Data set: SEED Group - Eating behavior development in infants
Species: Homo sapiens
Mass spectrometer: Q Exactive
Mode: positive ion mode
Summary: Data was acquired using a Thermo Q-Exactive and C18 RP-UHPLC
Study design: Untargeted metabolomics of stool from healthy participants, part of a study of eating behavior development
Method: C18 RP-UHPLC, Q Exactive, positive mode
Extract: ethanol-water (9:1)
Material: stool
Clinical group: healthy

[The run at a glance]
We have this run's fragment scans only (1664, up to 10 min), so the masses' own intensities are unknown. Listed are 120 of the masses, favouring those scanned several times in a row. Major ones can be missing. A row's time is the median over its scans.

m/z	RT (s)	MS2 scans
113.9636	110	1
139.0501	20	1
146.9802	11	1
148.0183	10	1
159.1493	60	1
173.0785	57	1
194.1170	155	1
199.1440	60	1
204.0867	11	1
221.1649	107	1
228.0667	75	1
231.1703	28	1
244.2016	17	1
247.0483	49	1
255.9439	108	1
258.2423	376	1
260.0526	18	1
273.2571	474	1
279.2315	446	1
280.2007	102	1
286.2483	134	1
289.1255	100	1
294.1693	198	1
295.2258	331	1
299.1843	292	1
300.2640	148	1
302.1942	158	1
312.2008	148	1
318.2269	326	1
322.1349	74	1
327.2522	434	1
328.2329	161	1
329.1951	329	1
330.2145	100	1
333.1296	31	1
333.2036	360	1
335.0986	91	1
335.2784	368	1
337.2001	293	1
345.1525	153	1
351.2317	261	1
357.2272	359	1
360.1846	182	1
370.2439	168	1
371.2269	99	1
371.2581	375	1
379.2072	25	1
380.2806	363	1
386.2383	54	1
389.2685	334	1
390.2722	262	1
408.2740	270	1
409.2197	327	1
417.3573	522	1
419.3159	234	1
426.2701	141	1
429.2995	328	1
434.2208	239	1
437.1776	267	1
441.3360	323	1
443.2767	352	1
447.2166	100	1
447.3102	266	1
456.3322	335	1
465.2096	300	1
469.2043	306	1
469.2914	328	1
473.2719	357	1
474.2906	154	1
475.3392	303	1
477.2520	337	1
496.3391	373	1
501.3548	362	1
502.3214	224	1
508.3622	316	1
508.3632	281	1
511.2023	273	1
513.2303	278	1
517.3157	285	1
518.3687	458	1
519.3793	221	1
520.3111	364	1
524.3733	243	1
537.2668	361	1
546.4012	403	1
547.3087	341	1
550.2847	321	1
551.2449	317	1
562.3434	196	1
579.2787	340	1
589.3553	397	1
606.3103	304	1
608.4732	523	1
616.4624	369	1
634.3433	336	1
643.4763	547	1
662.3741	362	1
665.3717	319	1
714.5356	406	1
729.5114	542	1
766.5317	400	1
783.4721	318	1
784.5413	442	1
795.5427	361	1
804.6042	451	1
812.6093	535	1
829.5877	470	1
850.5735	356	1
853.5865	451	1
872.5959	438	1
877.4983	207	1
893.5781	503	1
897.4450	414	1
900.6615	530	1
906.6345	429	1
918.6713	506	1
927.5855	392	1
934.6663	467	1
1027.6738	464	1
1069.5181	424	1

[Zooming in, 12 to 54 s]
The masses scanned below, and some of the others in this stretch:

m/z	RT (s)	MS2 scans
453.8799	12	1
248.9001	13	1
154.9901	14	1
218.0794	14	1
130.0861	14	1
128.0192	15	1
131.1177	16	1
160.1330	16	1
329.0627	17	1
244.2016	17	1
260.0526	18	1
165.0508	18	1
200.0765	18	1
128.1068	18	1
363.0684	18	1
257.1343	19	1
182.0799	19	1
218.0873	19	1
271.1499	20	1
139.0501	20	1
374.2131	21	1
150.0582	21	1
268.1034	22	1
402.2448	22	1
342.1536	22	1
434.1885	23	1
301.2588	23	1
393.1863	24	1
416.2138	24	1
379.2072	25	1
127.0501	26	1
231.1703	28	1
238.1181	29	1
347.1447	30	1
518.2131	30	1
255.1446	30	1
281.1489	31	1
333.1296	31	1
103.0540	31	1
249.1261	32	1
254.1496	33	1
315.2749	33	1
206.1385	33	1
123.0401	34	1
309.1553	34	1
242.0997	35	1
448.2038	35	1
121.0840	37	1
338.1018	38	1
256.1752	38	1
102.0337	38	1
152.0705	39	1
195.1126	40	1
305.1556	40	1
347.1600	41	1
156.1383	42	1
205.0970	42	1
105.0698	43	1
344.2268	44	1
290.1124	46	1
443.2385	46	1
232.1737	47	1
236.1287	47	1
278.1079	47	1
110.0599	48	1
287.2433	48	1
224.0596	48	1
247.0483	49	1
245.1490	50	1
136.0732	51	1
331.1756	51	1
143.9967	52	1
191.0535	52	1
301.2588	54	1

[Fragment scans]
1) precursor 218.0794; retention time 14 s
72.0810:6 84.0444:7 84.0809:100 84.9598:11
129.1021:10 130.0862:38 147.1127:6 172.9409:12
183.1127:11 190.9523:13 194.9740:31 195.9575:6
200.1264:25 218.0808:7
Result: Low-mass fragments fit 130.0862 C6H12NO2+, 84.0809 C5H10N+, 84.0444 C4H6NO+, 72.0810 C4H10N+. Possible markers: 84.0809 (lysine or pipecolate immonium).

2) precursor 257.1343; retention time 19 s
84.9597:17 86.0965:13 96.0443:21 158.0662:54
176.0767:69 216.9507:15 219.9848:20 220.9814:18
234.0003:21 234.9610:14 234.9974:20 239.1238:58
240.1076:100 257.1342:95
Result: Neutral losses: NH3 to 240.1076, H2O to 239.1238.

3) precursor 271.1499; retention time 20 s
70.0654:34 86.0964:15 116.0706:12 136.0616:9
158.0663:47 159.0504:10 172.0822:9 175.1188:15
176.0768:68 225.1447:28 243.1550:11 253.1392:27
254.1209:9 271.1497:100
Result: Neutral losses: H2O to 253.1392, CO to 243.1550, CH2O2 to 225.1447. Low-mass fragments fit 70.0654 C4H8N+. Possible markers: 70.0654 (proline immonium).

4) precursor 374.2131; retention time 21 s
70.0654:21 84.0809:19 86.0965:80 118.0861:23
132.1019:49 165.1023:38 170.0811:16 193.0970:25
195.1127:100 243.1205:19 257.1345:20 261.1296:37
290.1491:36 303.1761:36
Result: Low-mass fragments fit 165.1023 C9H13N2O+, 132.1019 C6H14NO2+, 118.0861 C5H12NO2+, 86.0965 C5H12N+, 84.0809 C5H10N+, 70.0654 C4H8N+. Possible markers: 86.0965 (leucine or isoleucine immonium), 84.0809 (lysine or pipecolate immonium), 70.0654 (proline immonium).

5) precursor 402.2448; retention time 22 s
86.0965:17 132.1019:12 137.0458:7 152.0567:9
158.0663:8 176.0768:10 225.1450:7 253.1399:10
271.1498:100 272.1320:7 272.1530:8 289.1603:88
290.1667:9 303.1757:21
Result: Tentative composition C16H32N7O5+. A better scan would help confirm this. (p = 0.59).
Candidates for C16H31N7O5 [M+H]+, with the chance of each:
Asn-Leu-Arg, CC(C)CC(NC(=O)C(N)CC(N)=O)C(=O)NC(CCCN=C(N)N)C(=O)O: 0.06
asparagylisoleucylarginine, CCC(C)C(NC(=O)C(N)CC(N)=O)C(=O)NC(CCCN=C(N)N)C(=O)O: 0.04
none of these: 0.90
Annotated peaks:
m/z 86.0965 C5H12N+
m/z 132.1019 C6H14NO2+
m/z 137.0458 C5H5N4O+
m/z 152.0567 C5H6N5O+
m/z 253.1399 C10H17N6O2+
m/z 271.1498 C10H19N6O3+
m/z 289.1603 C10H21N6O4+

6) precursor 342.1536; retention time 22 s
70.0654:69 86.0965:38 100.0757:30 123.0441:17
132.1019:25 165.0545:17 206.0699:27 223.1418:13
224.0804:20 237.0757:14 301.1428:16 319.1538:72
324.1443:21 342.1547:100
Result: Neutral losses: H2O to 324.1443. Low-mass fragments fit 132.1019 C6H14NO2+, 123.0441 C7H7O2+, 100.0757 C5H10NO+, 86.0965 C5H12N+, 70.0654 C4H8N+. Possible markers: 86.0965 (leucine or isoleucine immonium), 70.0654 (proline immonium).

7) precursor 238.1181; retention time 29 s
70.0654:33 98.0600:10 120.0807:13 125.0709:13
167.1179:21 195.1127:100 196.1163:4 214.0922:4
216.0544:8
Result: The ion is C11H16N3O3+. (p = 0.91).
Annotated peaks:
m/z 70.0654 C4H8N+
m/z 98.0600 C5H8NO+
m/z 120.0807 C8H10N+
m/z 125.0709 C6H9N2O+
m/z 167.1179 C9H15N2O+ loss of C2HNO2
m/z 195.1127 C10H15N2O2+ loss of HNCO

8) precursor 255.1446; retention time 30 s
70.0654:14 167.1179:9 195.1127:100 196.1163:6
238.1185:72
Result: C11H19N4O3+; most likely C11H18N4O3 as [M+H]+. No structure assigned. (p = 0.81).
Candidates for C11H18N4O3 [M+H]+, with the chance of each:
NC(=O)NCCCC1NC(=O)C2CCCN2C1=O (in silico): 0.20
none of these: 0.80
Annotated peaks:
m/z 70.0654 C4H8N+
m/z 167.1179 C9H15N2O+ loss of C2H4N2O2
m/z 195.1127 C10H15N2O2+ loss of CH4N2O
m/z 238.1185 C11H16N3O3+ loss of NH3

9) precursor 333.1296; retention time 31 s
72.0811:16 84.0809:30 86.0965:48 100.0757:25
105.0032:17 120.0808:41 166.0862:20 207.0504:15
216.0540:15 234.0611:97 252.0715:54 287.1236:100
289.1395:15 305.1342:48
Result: Neutral losses: CO to 305.1342, CO2 to 289.1395, CH2O2 to 287.1236. Tentative formulas, best first: C13H21N2O8+, score 0.83. If right, neutral C13H20N2O8, [M+H]+. Assuming C13H21N2O8+: peaks explained: 305.1342 C12H21N2O7+, 289.1395 C12H21N2O6+, 287.1236 C12H19N2O6+, 252.0715 C8H14NO8+, 234.0611 C8H12NO7+, 207.0504 C7H11O7+, 166.0862 C9H12NO2+, 120.0808 C8H10N+, 100.0757 C5H10NO+, 86.0965 C5H12N+, 84.0809 C5H10N+, 72.0811 C4H10N+.

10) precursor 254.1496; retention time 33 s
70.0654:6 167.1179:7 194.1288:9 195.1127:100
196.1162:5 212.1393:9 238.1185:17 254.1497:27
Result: Level 3: related to the [M+H]+ ion of a known compound, CN(CCc1c[nH]cn1)C(CCC(=O)O)C(=O)O, with +CH2 -O (-1.9793 Da). 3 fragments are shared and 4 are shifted. Ion C12H20N3O3+, neutral C12H19N3O3. The formula is firmer than the structure.
Annotated peaks:
m/z 70.0654 C4H8N+
m/z 194.1288 C10H16N3O+ loss of C2H4O2
m/z 195.1127 C10H15N2O2+ loss of C2H5NO
m/z 212.1393 C10H18N3O2+ loss of C2H2O
m/z 238.1185 C11H16N3O3+ loss of CH4
m/z 254.1497 precursor

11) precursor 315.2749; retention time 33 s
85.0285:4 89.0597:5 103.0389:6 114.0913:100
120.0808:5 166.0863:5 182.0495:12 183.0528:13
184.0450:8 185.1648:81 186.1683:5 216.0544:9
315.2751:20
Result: Tentative formulas, best first: C16H35N4O2+, score 0.54. If right, neutral C16H34N4O2, [M+H]+. Assuming C16H35N4O2+: fragments: 185.1648 C10H21N2O+, 166.0863 C9H12NO2+, 120.0808 C8H10N+, 114.0913 C6H12NO+, 85.0285 C4H5O2+.

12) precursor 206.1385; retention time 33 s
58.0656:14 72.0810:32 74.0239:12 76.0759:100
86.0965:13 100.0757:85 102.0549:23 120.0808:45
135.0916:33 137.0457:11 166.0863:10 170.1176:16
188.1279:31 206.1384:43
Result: C9H20NO4+; most likely C9H19NO4 as [M+H]+. No structure assigned. (p = 0.96).
Candidates for C9H19NO4 [M+H]+, with the chance of each:
Dexpanthenol, CC(C)(CO)C(O)C(=O)NCCCO: 0.20
CC(C)(CO)C(O)C(=O)OCCCN (in silico): 0.03
none of these: 0.77
Annotated peaks:
m/z 58.0656 C3H8N+
m/z 72.0810 C4H10N+
m/z 74.0239 C2H4NO2+
m/z 76.0759 C3H10NO+
m/z 86.0965 C5H12N+
m/z 100.0757 C5H10NO+
m/z 102.0549 C4H8NO2+
m/z 120.0808 C8H10N+
m/z 170.1176 C9H16NO2+ loss of 2 H2O
m/z 188.1279 C9H18NO3+ loss of H2O
m/z 206.1384 precursor

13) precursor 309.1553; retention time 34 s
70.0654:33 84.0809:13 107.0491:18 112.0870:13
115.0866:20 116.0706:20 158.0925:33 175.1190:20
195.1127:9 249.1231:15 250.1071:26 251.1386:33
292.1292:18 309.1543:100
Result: Level 3: related to the [M+H]+ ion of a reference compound, NC(=NCCCC(N)C(=O)O)NC(=O)Cc1ccccc1, with +O (+15.9949 Da). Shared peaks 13, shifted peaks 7. Formula C14H20N4O4, [M+H]+. The formula is firmer than the structure.
Annotated peaks:
m/z 70.0654 C4H8N+
m/z 107.0491 C7H7O+
m/z 112.0870 C5H10N3+
m/z 115.0866 C5H11N2O+
m/z 116.0706 C5H10NO2+
m/z 158.0925 C6H12N3O2+
m/z 175.1190 C6H15N4O2+
m/z 249.1231 C13H17N2O3+ loss of CH4N2O
m/z 250.1071 C13H16NO4+ loss of CH5N3
m/z 251.1386 C13H19N2O3+ loss of CH2N2O
m/z 292.1292 C14H18N3O4+ loss of NH3
m/z 309.1543 precursor

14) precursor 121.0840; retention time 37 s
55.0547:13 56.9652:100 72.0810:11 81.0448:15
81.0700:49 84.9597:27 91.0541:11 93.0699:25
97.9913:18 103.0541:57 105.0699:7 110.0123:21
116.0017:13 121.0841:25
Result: The ion is C8H10N+. What was isolated is the M+1 isotope of that ion.

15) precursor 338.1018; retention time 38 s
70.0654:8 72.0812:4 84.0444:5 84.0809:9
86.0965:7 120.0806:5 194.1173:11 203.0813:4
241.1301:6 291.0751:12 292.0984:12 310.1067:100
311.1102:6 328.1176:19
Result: Tentative composition C19H16NO5+. (p = 0.78).
Annotated peaks:
m/z 70.0654 C4H8N+
m/z 84.0444 C4H6NO+
m/z 120.0806 C8H10N+
m/z 310.1067 C18H16NO4+ loss of CO

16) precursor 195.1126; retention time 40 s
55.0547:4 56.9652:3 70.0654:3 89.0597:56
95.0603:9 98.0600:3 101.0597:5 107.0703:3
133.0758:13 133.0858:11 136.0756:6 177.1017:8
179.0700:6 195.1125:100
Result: The ion is C10H15N2O2+. (p = 0.99).
Annotated peaks:
m/z 55.0547 C4H7+
m/z 70.0654 C4H8N+
m/z 95.0603 C5H7N2+
m/z 98.0600 C5H8NO+ loss of C5H7NO
m/z 101.0597 C5H9O2+ loss of C5H6N2
m/z 136.0756 C8H10NO+ loss of C2H5NO
m/z 177.1017 C10H13N2O+ loss of H2O
m/z 195.1125 precursor

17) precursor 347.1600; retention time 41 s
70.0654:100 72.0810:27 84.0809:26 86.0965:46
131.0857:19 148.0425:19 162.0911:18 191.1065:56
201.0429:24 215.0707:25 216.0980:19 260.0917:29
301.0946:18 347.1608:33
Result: Formula only (level 4): C18H22N2O5, [M+H]+.
Annotated peaks:
m/z 70.0654 C4H8N+
m/z 72.0810 C4H10N+
m/z 84.0809 C5H10N+
m/z 86.0965 C5H12N+
m/z 131.0857 C10H11+
m/z 162.0911 C10H12NO+
m/z 191.1065 C12H15O2+
m/z 201.0429 C11H7NO3+•
m/z 215.0707 C13H11O3+
m/z 260.0917 C14H14NO4+ loss of C4H9NO
m/z 301.0946 C16H15NO5+•
m/z 347.1608 precursor

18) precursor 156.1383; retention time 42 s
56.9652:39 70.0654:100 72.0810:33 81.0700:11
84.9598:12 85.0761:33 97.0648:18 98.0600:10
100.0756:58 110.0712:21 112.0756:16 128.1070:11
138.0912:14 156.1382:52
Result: The ion is C9H18NO+. (p = 0.98).
Annotated peaks:
m/z 70.0654 C4H8N+ loss of C5H10O
m/z 72.0810 C4H10N+ loss of C5H8O
m/z 81.0700 C6H9+ loss of C3H9NO
m/z 97.0648 C6H9O+ loss of C3H9N
m/z 98.0600 C5H8NO+ loss of C4H10
m/z 100.0756 C5H10NO+ loss of C4H8
m/z 112.0756 C6H10NO+ loss of C3H8
m/z 128.1070 C7H14NO+ loss of C2H4
m/z 156.1382 precursor

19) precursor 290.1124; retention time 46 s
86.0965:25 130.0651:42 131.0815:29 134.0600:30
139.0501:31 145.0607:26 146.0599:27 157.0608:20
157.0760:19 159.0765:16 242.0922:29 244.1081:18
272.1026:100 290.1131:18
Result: C14H16N3O4+; most likely C14H15N3O4 as [M+H]+. No structure assigned. (p = 0.95).
Candidates for C14H15N3O4 [M+H]+, with the chance of each:
O=C1NC(CO)C(=O)N2C1CC1(O)c3ccccc3NC21: 0.38
none of these: 0.62
Annotated peaks:
m/z 130.0651 C9H8N+
m/z 131.0815 C5H11N2O2+
m/z 134.0600 C8H8NO+
m/z 139.0501 C6H7N2O2+
m/z 145.0607 C5H9N2O3+
m/z 146.0599 C9H8NO+
m/z 157.0608 C6H9N2O3+
m/z 157.0760 C10H9N2+
m/z 159.0765 C6H11N2O3+
m/z 242.0922 C13H12N3O2+ loss of CH4O2
m/z 244.1081 C13H14N3O2+ loss of CH2O2
m/z 272.1026 C14H14N3O3+ loss of H2O
m/z 290.1131 precursor

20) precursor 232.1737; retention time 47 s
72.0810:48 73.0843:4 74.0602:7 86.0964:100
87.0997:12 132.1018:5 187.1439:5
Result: [M+H]+ of C11H22N2O3; a weak lead is ValylIsoleucine, CCC(C)C(NC(=O)C(N)C(C)C)C(=O)O or something close to it. What was isolated is the M+1 isotope of that ion. (p = 0.51)

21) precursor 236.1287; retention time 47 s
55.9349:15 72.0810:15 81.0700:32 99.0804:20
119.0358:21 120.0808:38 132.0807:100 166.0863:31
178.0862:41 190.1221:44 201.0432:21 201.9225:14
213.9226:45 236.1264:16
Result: Tentative composition C13H18NO3+. (p = 0.53).
Annotated peaks:
m/z 72.0810 C4H10N+
m/z 81.0700 C6H9+
m/z 99.0804 C6H11O+
m/z 119.0358 C7H5NO+•
m/z 120.0808 C8H10N+
m/z 132.0807 C9H10N+
m/z 166.0863 C9H12NO2+ loss of C4H6O
m/z 178.0862 C10H12NO2+ loss of C3H6O
m/z 190.1221 C12H16NO+ loss of CH2O2
m/z 236.1264 precursor

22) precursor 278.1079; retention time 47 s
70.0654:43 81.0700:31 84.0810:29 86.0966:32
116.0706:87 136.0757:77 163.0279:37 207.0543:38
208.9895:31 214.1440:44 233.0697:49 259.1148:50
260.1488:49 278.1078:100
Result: Low-mass fragments fit 84.0810 C5H10N+, 70.0654 C4H8N+. Possible markers: 84.0810 (lysine or pipecolate immonium), 70.0654 (proline immonium).

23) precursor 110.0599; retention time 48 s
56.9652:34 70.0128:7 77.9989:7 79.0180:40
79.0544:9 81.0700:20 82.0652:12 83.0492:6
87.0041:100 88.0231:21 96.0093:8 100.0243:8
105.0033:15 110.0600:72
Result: Tentative composition C6H8NO+. A better scan would help confirm this. Much of the strong signal is not assigned to this ion.

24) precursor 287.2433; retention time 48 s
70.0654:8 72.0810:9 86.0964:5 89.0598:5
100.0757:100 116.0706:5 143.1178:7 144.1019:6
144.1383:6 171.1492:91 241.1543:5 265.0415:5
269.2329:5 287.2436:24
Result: Likely N1,N12-Diacetylspermine, CC(=O)NCCCNCCCCNCCCNC(C)=O (C14H30N4O2, [M+H]+). (p = 0.71).
Candidates for C14H30N4O2 [M+H]+, with the chance of each:
N1,N12-Diacetylspermine, CC(=O)NCCCNCCCCNCCCNC(C)=O: 0.71
none of these: 0.29
Annotated peaks:
m/z 70.0654 C4H8N+
m/z 72.0810 C4H10N+
m/z 86.0964 C5H12N+
m/z 100.0757 C5H10NO+ from *CCCNC(C)=O
m/z 116.0706 C5H10NO2+
m/z 143.1178 C7H15N2O+ from *CCNCCCNC(C)=O
m/z 144.1019 C7H14NO2+
m/z 144.1383 C8H18NO+
m/z 171.1492 C9H19N2O+ from *CCCCNCCCNC(C)=O
m/z 269.2329 C14H29N4O+ loss of H2O
m/z 287.2436 precursor

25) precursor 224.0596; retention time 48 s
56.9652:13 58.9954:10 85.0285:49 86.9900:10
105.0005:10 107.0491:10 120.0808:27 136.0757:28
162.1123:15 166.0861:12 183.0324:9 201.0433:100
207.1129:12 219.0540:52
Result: Low-mass fragments fit 136.0757 C8H10NO+, 120.0808 C8H10N+, 107.0491 C7H7O+, 85.0285 C4H5O2+. Possible markers: 136.0757 (tyrosine immonium), 120.0808 (phenylalanine immonium).

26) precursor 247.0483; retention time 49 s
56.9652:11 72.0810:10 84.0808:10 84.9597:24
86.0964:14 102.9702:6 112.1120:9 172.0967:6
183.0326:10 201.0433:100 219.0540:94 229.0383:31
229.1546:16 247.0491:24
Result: Neutral losses: H2O to 229.0383, CO to 219.0540, CH2O2 to 201.0433. Low-mass fragments fit 84.0808 C5H10N+, 72.0810 C4H10N+. Tentative formulas, best first: C9H12ClN2O4+, score 0.22; C8H12N2O5P+, score 0.14.

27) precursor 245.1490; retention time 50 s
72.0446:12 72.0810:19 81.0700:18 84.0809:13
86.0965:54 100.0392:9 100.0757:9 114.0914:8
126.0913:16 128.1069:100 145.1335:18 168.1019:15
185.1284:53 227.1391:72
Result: C11H21N2O4+; most likely C11H20N2O4 as [M+H]+. No structure assigned. (p = 0.95).
Candidates for C11H20N2O4 [M+H]+, with the chance of each:
CC(=O)NCCCCCNC(=O)CCC(=O)O (in silico): 0.22
none of these: 0.78
Annotated peaks:
m/z 72.0446 C3H6NO+
m/z 72.0810 C4H10N+
m/z 81.0700 C6H9+
m/z 84.0809 C5H10N+
m/z 86.0965 C5H12N+
m/z 100.0392 C4H6NO2+
m/z 100.0757 C5H10NO+
m/z 114.0914 C6H12NO+
m/z 126.0913 C7H12NO+
m/z 128.1069 C7H14NO+
m/z 145.1335 C7H17N2O+
m/z 168.1019 C9H14NO2+ loss of C2H7NO2
m/z 185.1284 C9H17N2O2+ loss of C2H4O2
m/z 227.1391 C11H19N2O3+ loss of H2O

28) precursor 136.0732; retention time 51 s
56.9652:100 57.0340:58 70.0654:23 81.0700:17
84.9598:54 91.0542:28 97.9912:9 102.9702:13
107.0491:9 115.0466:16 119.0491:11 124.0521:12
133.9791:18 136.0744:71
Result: The ion is C6H11NNaO+. This ion alone may not settle the call.

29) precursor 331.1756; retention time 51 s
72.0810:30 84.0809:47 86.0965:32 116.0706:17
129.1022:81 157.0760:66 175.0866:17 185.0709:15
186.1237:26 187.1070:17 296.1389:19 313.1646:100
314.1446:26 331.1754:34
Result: C17H23N4O3+; most likely C17H22N4O3 as [M+H]+. No structure assigned. (p = 0.77).
Candidates for C17H22N4O3 [M+H]+, with the chance of each:
NCCCCC1NC(=O)C2CC3(O)c4ccccc4NC3N2C1=O (in silico): 0.12
none of these: 0.88
Annotated peaks:
m/z 72.0810 C4H10N+
m/z 84.0809 C5H10N+
m/z 86.0965 C5H12N+
m/z 116.0706 C5H10NO2+
m/z 129.1022 C6H13N2O+
m/z 157.0760 C10H9N2+
m/z 175.0866 C10H11N2O+
m/z 185.0709 C11H9N2O+
m/z 186.1237 C8H16N3O2+
m/z 187.1070 C8H15N2O3+
m/z 296.1389 C17H18N3O2+ loss of H2O + NH3
m/z 313.1646 C17H21N4O2+ loss of H2O
m/z 331.1754 precursor

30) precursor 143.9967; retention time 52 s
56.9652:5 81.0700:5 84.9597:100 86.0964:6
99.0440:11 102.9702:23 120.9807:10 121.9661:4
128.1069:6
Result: Unknown.

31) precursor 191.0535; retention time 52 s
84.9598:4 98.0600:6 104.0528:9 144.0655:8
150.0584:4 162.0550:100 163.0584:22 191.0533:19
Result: Likely Kynurenic acid, O=C(O)c1cc(=O)c2ccccc2[nH]1 (C10H7NO3, [M+H]+). What was isolated is the M+1 isotope of that ion. (p = 0.71)

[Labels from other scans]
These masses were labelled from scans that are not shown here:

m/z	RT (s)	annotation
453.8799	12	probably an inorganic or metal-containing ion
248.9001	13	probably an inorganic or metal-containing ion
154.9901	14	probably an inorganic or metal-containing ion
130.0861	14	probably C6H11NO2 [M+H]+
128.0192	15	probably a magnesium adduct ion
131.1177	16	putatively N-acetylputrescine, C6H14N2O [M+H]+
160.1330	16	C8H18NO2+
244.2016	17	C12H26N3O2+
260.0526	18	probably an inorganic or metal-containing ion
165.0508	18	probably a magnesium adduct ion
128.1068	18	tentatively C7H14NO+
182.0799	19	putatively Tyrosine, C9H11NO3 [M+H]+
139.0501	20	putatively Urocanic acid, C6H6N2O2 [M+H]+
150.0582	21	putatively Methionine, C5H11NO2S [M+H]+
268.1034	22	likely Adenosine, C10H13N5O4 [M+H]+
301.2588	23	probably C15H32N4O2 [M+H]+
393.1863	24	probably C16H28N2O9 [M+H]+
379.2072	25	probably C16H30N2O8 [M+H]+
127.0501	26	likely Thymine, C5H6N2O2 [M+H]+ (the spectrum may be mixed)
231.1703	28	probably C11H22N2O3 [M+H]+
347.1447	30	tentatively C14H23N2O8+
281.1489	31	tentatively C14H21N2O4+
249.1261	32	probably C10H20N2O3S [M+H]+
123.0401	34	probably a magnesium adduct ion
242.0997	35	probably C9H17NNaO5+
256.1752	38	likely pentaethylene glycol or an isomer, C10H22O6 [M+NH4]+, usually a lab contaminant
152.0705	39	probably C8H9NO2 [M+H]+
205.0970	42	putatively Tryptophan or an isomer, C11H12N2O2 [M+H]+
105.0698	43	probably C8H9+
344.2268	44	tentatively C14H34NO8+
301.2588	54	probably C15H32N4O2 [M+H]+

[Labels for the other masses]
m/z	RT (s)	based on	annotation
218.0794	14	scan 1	unknown
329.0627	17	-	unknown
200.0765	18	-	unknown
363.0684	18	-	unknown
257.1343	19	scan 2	unknown
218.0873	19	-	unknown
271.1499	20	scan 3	unknown
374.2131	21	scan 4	unknown
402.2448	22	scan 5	tentatively C16H32N7O5+
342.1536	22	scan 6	unknown
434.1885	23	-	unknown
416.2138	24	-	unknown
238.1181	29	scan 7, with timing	probably [M+H-NH3]+ of the molecule that gives 255.1446 (C11H18N4O3)
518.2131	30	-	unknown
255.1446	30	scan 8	probably C11H18N4O3 [M+H]+
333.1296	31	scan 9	unknown
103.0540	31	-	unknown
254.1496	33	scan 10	probably C12H19N3O3 [M+H]+
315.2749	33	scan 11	unknown
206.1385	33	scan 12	probably C9H19NO4 [M+H]+
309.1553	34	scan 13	probably C14H20N4O4 [M+H]+
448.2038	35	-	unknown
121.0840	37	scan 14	perhaps an isotope peak of C8H10N+
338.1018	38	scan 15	tentatively C19H16NO5+
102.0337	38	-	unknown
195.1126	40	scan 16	C10H15N2O2+
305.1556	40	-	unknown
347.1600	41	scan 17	probably C18H22N2O5 [M+H]+
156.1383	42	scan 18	C9H18NO+
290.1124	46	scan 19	probably C14H15N3O4 [M+H]+
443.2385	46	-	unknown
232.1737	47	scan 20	perhaps an isotope peak of C11H23N2O3+
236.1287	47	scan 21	tentatively C13H18NO3+
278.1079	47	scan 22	unknown
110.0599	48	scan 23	tentatively C6H8NO+ (the spectrum may be mixed)
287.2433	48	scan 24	likely N1,N12-Diacetylspermine, C14H30N4O2 [M+H]+
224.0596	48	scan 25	unknown
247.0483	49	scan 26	unknown
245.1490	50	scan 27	probably C11H20N2O4 [M+H]+
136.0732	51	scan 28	probably C6H11NNaO+
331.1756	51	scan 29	probably C17H22N4O3 [M+H]+
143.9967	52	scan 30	unknown
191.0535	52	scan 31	perhaps an isotope peak of C10H8NO3+

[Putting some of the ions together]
- At 30 s, 2 masses probably come from one molecule, C11H18N4O3: 255.1446 [M+H]+ and 238.1181 [M+H-NH3]+.